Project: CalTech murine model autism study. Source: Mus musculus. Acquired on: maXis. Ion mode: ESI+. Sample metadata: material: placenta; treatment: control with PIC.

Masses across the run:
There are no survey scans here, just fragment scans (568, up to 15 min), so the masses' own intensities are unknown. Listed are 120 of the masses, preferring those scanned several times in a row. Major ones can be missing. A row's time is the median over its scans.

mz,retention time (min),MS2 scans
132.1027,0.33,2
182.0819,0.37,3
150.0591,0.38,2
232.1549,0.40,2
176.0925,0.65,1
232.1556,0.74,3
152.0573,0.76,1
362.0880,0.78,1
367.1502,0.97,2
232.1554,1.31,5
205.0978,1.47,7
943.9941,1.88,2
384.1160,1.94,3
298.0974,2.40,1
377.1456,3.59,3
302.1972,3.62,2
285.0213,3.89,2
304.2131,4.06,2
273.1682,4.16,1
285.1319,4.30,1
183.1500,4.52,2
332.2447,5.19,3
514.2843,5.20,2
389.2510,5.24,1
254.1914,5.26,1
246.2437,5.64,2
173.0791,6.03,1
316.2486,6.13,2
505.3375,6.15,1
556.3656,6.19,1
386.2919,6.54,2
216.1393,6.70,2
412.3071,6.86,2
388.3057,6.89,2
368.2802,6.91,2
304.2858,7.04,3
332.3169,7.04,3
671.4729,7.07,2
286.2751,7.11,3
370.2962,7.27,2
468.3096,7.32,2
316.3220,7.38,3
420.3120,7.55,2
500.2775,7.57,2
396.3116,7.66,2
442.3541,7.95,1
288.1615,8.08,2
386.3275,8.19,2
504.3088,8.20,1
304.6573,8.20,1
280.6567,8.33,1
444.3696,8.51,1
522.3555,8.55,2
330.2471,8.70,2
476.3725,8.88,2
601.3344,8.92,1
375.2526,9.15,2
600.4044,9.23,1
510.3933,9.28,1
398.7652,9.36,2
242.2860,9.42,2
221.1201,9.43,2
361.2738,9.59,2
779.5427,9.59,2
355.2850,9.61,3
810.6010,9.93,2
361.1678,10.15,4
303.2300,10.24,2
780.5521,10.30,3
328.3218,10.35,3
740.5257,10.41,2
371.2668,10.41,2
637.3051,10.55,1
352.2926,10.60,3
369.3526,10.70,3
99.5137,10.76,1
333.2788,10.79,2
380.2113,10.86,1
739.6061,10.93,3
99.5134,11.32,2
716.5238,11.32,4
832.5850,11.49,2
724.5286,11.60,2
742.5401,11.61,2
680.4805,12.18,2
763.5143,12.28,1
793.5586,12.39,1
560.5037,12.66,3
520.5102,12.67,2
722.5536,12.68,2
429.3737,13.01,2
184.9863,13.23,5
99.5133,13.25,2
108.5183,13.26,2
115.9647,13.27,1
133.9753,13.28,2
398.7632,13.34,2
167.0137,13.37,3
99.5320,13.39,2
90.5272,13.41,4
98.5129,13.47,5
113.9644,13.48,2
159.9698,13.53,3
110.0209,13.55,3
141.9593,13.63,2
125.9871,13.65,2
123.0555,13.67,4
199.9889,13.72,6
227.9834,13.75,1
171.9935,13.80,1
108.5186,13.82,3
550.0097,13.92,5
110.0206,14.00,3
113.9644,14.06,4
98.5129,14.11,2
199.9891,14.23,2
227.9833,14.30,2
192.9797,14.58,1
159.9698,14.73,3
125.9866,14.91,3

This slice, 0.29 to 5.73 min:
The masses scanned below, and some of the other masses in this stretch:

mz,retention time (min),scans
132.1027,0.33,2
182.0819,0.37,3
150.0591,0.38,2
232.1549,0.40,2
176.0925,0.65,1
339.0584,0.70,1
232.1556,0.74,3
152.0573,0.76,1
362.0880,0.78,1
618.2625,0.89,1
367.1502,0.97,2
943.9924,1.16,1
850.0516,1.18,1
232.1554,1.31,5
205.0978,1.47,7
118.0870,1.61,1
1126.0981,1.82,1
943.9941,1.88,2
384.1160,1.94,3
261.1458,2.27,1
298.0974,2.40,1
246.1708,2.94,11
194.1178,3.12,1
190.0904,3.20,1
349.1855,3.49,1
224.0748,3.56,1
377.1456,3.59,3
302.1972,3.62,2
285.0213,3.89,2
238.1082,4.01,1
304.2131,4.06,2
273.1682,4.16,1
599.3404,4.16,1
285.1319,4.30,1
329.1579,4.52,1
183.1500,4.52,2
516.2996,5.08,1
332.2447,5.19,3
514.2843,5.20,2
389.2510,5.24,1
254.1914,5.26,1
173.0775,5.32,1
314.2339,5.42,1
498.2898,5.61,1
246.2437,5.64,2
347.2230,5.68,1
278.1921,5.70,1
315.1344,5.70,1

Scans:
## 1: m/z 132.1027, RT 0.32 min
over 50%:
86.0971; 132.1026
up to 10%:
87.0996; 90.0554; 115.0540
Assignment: Ion C6H14NO2+, likely [M+H]+ of C6H13NO2; structure open. Confidence 0.99.
Chance of each structure for C6H13NO2 [M+H]+:
  2-(propylamino)propanoic acid, CCCNC(C)C(=O)O 0.08
  Leucine, CC(C)CC(N)C(=O)O 0.08
  not listed 0.84
Fragment ions:
  m/z 86.0971 C5H12N+ (loss of CH2O2)
  m/z 90.0554 C3H8NO2+ (loss of C3H6)
  m/z 132.1026 precursor

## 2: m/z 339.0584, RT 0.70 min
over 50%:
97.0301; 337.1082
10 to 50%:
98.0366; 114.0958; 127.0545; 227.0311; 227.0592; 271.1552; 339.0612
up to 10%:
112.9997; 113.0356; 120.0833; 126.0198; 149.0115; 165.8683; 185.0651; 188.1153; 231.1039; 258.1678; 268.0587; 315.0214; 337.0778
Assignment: Ion formula probably C10H16N2O9P+.

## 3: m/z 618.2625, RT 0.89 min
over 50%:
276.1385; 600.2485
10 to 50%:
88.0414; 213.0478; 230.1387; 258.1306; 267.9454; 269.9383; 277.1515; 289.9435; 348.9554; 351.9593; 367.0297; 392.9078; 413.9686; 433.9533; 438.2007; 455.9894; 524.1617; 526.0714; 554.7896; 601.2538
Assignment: Ion formula probably C24H44NO17+. A better scan would help confirm this.

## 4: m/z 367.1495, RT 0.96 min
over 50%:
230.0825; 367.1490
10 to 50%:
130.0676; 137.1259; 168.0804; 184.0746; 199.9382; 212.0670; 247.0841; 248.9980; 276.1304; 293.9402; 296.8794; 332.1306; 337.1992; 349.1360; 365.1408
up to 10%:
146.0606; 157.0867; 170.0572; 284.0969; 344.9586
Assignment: Ion formula probably C17H23N2O7+. A better scan would help confirm this.

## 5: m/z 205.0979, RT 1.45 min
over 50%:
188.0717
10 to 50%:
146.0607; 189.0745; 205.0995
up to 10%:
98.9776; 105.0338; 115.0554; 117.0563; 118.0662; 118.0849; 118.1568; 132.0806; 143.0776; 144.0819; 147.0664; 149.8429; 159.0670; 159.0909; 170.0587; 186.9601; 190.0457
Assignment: Neutral formula C11H12N2O2 ([M+H]+); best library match Tryptophan, SMILES NC(Cc1c[nH]c2ccccc12)C(=O)O. Ambiguous: O=C(O)CNCc1c[nH]c2ccccc12 fits too.
Fragment ions:
  m/z 118.0662 C8H8N+ (loss of C3H5NO2)
  m/z 132.0806 C9H10N+ (loss of C2H3NO2)
  m/z 144.0819 C10H10N+ (loss of CH3NO2)
  m/z 146.0607 C9H8NO+ (loss of C2H5NO)
  m/z 188.0717 C11H10NO2+ (loss of NH3)
  m/z 205.0995 precursor

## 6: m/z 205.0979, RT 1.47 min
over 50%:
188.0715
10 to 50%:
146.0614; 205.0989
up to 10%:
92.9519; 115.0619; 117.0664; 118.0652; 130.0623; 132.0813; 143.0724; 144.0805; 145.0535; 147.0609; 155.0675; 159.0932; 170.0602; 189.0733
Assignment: [M+H]+ of Tryptophan (C11H12N2O2); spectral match. NC(Cc1c[nH]c2ccccc12)C(=O)O The isomer O=C(O)CNCc1c[nH]c2ccccc12 fits about as well.
Fragment ions:
  m/z 118.0652 C8H8N+ (loss of C3H5NO2)
  m/z 132.0813 C9H10N+ (loss of C2H3NO2)
  m/z 144.0805 C10H10N+ (loss of CH3NO2)
  m/z 146.0614 C9H8NO+ (loss of C2H5NO)
  m/z 170.0602 C11H8NO+ (loss of H2O + NH3)
  m/z 188.0715 C11H10NO2+ (loss of NH3)
  m/z 205.0989 precursor

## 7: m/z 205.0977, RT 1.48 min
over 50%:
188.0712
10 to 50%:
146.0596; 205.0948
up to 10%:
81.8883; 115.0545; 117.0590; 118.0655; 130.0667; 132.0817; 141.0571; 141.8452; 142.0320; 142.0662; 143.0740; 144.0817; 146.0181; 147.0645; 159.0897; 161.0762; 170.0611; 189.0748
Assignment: Putatively Tryptophan (C11H12N2O2, [M+H]+): NC(Cc1c[nH]c2ccccc12)C(=O)O The isomer O=C(O)CNCc1c[nH]c2ccccc12 fits about as well.
Fragment ions:
  m/z 115.0545 C9H7+ (loss of C2H6N2O2)
  m/z 118.0655 C8H8N+ (loss of C3H5NO2)
  m/z 132.0817 C9H10N+ (loss of C2H3NO2)
  m/z 142.0662 C10H8N+ (loss of CH5NO2)
  m/z 144.0817 C10H10N+ (loss of CH3NO2)
  m/z 146.0596 C9H8NO+ (loss of C2H5NO)
  m/z 170.0611 C11H8NO+ (loss of H2O + NH3)
  m/z 188.0712 C11H10NO2+ (loss of NH3)

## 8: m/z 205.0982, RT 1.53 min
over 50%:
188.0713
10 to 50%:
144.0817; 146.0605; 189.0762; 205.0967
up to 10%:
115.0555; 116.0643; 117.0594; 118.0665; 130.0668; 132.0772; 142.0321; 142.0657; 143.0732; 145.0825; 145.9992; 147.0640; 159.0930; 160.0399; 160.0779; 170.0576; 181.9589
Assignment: Tryptophan, C11H12N2O2, [M+H]+, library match (level 2). SMILES NC(Cc1c[nH]c2ccccc12)C(=O)O The spectrum does not separate it from O=C(O)CNCc1c[nH]c2ccccc12.
Fragment ions:
  m/z 115.0555 C9H7+ (loss of C2H6N2O2)
  m/z 142.0657 C10H8N+ (loss of CH5NO2)
  m/z 144.0817 C10H10N+ (loss of CH3NO2)
  m/z 146.0605 C9H8NO+ (loss of C2H5NO)
  m/z 159.0930 C10H11N2+ (loss of CH2O2)
  m/z 188.0713 C11H10NO2+ (loss of NH3)
  m/z 205.0967 precursor

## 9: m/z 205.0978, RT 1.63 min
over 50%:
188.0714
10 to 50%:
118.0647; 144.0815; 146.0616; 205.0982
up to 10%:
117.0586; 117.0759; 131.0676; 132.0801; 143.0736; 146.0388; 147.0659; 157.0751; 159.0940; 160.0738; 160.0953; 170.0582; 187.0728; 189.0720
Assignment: Neutral formula C11H12N2O2 ([M+H]+); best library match Tryptophan, SMILES NC(Cc1c[nH]c2ccccc12)C(=O)O. The isomer O=C(O)CNCc1c[nH]c2ccccc12 fits about as well.
Fragment ions:
  m/z 118.0647 C8H8N+ (loss of C3H5NO2)
  m/z 144.0815 C10H10N+ (loss of CH3NO2)
  m/z 188.0714 C11H10NO2+ (loss of NH3)
  m/z 205.0982 precursor

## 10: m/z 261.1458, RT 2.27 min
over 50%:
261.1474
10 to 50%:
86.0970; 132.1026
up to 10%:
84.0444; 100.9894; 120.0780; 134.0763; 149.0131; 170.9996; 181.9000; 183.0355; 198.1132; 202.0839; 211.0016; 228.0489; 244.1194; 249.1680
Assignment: Mass differences fit NH3 to 244.1194, C5H7NO3 to 132.1026. Ranked ion formulas (unconfirmed): C11H21N2O5+, score 0.58. If right, neutral C11H20N2O5, [M+H]+. Assuming C11H21N2O5+: fragments: 244.1194 C11H18NO5+, 198.1132 C10H16NO3+, 132.1026 C6H14NO2+, 86.0970 C5H12N+, 84.0444 C4H6NO+. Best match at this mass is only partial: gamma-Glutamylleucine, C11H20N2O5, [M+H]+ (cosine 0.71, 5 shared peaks).

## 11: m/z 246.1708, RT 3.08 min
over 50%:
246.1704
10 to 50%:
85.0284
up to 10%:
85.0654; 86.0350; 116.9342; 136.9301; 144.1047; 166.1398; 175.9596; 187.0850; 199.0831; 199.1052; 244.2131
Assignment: The ion is C12H24NO4+. Confidence 0.97.
Fragment ions:
  m/z 85.0284 C4H5O2+ (loss of C8H19NO2)
  m/z 85.0654 C5H9O+ (loss of C7H15NO3)
  m/z 246.1704 precursor

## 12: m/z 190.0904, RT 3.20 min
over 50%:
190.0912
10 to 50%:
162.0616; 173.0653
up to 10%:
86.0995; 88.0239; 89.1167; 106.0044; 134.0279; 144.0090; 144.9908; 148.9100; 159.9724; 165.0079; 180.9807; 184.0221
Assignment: Ion formula probably C8H16NO2S+. The call may need more than this one scan.

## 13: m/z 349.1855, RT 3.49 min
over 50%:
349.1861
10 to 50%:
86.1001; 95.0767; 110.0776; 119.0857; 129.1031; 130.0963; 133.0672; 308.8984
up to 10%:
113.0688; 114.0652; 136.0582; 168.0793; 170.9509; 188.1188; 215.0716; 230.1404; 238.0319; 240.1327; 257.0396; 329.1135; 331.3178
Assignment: Low-mass fragments fit 129.1031 C6H13N2O+, 119.0857 C9H11+.

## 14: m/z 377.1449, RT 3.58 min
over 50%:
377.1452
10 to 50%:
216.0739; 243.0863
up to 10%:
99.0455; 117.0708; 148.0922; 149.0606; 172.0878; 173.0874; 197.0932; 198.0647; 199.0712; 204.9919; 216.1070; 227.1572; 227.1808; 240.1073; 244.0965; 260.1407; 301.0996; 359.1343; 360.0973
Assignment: [M+H]+ of C17H20N4O6; best candidate, uncertain: Riboflavin, Cc1cc2nc3c(=O)[nH]c(=O)nc-3n(CC(O)C(O)C(O)CO)c2cc1C. Confidence 0.58.
Chance of each structure for C17H20N4O6 [M+H]+:
  Riboflavin, Cc1cc2nc3c(=O)[nH]c(=O)nc-3n(CC(O)C(O)C(O)CO)c2cc1C 0.58
  Cc1ccc2c(nc3c(=O)[nH]c(=O)nc-3n2CC(O)C(O)C(O)CO)c1C 0.07
  not listed 0.35
Fragment ions:
  m/z 117.0708 C9H9+
  m/z 149.0606 C9H9O2+
  m/z 172.0878 C10H10N3+
  m/z 197.0932 C9H13N2O3+ (loss of C8H8N2O3)
  m/z 198.0647 C8H10N2O4+•
  m/z 199.0712 C8H11N2O4+ (loss of C9H10N2O2)
  m/z 216.0739 C8H12N2O5+•
  m/z 243.0863 C11H15O6+ (loss of C6H6N4)
  m/z 260.1407 C14H18N3O2+ (loss of C3H3NO4)
  m/z 359.1343 C17H19N4O5+ (loss of H2O)
  m/z 377.1452 precursor

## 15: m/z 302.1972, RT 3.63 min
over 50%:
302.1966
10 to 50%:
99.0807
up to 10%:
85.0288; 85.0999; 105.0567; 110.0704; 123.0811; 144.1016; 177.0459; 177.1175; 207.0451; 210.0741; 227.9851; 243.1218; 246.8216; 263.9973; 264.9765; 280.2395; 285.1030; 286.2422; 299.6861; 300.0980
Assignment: Ion C15H28NO5+, likely [M+H]+ of C15H27NO5; structure open.

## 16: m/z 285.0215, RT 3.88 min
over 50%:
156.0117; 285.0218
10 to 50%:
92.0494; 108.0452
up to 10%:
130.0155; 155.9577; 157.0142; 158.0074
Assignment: Sulfachloropyridazine, Nc1ccc(S(=O)(=O)Nc2ccc(Cl)nn2)cc1; C10H9ClN4O2S, [M+H]+. No standard was run. Confidence 0.91.
Chance of each structure for C10H9ClN4O2S [M+H]+:
  Sulfachloropyridazine, Nc1ccc(S(=O)(=O)Nc2ccc(Cl)nn2)cc1 0.91
  Sulfaclozine, Nc1ccc(S(=O)(=O)Nc2cncc(Cl)n2)cc1 0.04
  not listed 0.05
Fragment ions:
  m/z 92.0494 C6H6N+ (loss of C4H4ClN3O2S)
  m/z 108.0452 C6H6NO+ (loss of C4H4ClN3OS)
  m/z 156.0117 C6H6NO2S+ (loss of C4H4ClN3)
  m/z 285.0218 precursor

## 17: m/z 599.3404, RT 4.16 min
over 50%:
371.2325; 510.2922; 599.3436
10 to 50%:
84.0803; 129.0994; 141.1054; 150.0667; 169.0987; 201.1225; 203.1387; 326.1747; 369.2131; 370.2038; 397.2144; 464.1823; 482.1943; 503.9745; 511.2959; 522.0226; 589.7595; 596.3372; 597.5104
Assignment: Ion formula probably C27H47N6O9+. The call may need more than this one scan.

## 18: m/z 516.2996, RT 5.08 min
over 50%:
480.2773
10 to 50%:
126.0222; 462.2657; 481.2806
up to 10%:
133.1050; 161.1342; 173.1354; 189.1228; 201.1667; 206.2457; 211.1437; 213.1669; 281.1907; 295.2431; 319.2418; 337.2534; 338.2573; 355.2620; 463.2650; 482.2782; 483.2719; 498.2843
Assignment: Tentatively taurohyocholic acid, CC(CCC(=O)NCCS(=O)(=O)O)C1CCC2C3C(O)C(O)C4CC(O)CCC4(C)C3CCC12C or a related isomer (C26H45NO7S, [M+H]+). Confidence 0.65. Class: Steroids and steroid derivatives. A better scan would help confirm this.
Chance of each structure for C26H45NO7S [M+H]+:
  taurohyocholic acid, CC(CCC(=O)NCCS(=O)(=O)O)C1CCC2C3C(O)C(O)C4CC(O)CCC4(C)C3CCC12C 0.19
  CC(CCC(=O)NCCS(=O)(=O)O)C1CCC2C3(O)CCC4CC(O)CCC4(C)C3CC(O)C12C 0.06
  not listed 0.75
Fragment ions:
  m/z 126.0222 C2H8NO3S+
  m/z 173.1354 C10H21S+
  m/z 337.2534 C24H33O+
  m/z 480.2773 C26H42NO5S+ (loss of 2 H2O)

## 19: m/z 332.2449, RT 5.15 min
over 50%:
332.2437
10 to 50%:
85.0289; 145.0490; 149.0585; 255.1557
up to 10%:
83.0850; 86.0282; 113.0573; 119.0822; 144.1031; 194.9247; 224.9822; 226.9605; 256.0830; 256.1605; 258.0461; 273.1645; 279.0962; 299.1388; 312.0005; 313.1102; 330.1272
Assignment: [M+H]+ of CAR 10:0;O, C17H33NO5 (rule-based lipid annotation).
Fragment ions:
  m/z 83.0850 C6H11+
  m/z 85.0289 C4H5O2+
  m/z 144.1031 C7H14NO2+ (loss of C10H20O3)
  m/z 145.0490 C6H9O4+ (loss of C11H25NO)
  m/z 332.2437 precursor

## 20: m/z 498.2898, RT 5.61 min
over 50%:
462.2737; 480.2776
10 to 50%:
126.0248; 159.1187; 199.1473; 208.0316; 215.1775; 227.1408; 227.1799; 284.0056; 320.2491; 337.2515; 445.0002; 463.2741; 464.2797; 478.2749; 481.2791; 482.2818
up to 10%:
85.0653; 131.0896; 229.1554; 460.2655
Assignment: The ion is C26H44NO6S+.

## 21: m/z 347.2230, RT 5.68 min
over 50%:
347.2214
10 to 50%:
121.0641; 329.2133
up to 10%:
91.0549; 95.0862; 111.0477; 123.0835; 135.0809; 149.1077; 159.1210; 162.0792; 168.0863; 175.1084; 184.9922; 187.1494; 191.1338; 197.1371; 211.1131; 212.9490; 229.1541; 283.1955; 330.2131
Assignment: Ion formula probably C21H31O4+.

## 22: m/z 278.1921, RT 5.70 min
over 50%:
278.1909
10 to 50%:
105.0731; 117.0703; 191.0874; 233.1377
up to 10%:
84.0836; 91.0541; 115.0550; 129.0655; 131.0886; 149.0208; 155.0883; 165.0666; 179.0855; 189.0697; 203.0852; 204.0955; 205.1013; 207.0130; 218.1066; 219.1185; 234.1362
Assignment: Ion formula probably C20H24N+. A better scan would help confirm this.

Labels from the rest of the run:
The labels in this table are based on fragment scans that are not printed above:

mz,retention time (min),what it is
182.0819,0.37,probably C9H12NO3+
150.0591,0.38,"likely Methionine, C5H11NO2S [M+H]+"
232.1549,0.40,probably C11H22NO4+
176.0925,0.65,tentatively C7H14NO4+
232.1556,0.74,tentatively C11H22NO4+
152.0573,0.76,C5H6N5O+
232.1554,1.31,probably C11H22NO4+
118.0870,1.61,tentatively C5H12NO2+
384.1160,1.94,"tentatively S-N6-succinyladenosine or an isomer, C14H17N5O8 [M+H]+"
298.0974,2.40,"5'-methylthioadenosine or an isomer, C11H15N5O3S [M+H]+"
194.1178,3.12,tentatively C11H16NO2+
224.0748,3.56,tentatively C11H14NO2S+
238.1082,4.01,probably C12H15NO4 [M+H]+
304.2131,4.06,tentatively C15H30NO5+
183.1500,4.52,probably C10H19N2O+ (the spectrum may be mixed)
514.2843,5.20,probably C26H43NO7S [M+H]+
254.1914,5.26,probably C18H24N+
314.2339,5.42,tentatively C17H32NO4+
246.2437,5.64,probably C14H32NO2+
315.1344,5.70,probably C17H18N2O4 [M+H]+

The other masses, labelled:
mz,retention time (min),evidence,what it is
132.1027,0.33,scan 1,probably C6H13NO2 [M+H]+
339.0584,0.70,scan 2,tentatively C10H16N2O9P+
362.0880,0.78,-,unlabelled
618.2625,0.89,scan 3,tentatively C24H44NO17+
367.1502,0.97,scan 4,tentatively C17H23N2O7+
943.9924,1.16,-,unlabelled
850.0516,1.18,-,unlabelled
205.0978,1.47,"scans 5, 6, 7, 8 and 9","putatively Tryptophan or an isomer, C11H12N2O2 [M+H]+"
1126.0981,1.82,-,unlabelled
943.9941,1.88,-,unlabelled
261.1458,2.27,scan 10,unlabelled
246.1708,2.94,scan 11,C12H24NO4+
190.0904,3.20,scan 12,tentatively C8H16NO2S+
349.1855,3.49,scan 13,unlabelled
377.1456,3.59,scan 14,"tentatively Riboflavin, C17H20N4O6 [M+H]+"
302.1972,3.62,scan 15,probably C15H27NO5 [M+H]+
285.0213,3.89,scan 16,"Sulfachloropyridazine, C10H9ClN4O2S [M+H]+, often an added standard"
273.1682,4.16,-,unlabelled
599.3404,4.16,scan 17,tentatively C27H47N6O9+
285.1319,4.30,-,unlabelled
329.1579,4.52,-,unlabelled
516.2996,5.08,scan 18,"tentatively taurohyocholic acid or an isomer, C26H45NO7S [M+H]+"
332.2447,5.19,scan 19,"CAR 10:0;O, C17H33NO5 [M+H]+"
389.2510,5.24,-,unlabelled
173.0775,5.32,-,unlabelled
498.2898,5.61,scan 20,probably C26H44NO6S+
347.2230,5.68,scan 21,tentatively C21H31O4+
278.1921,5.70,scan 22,tentatively C20H24N+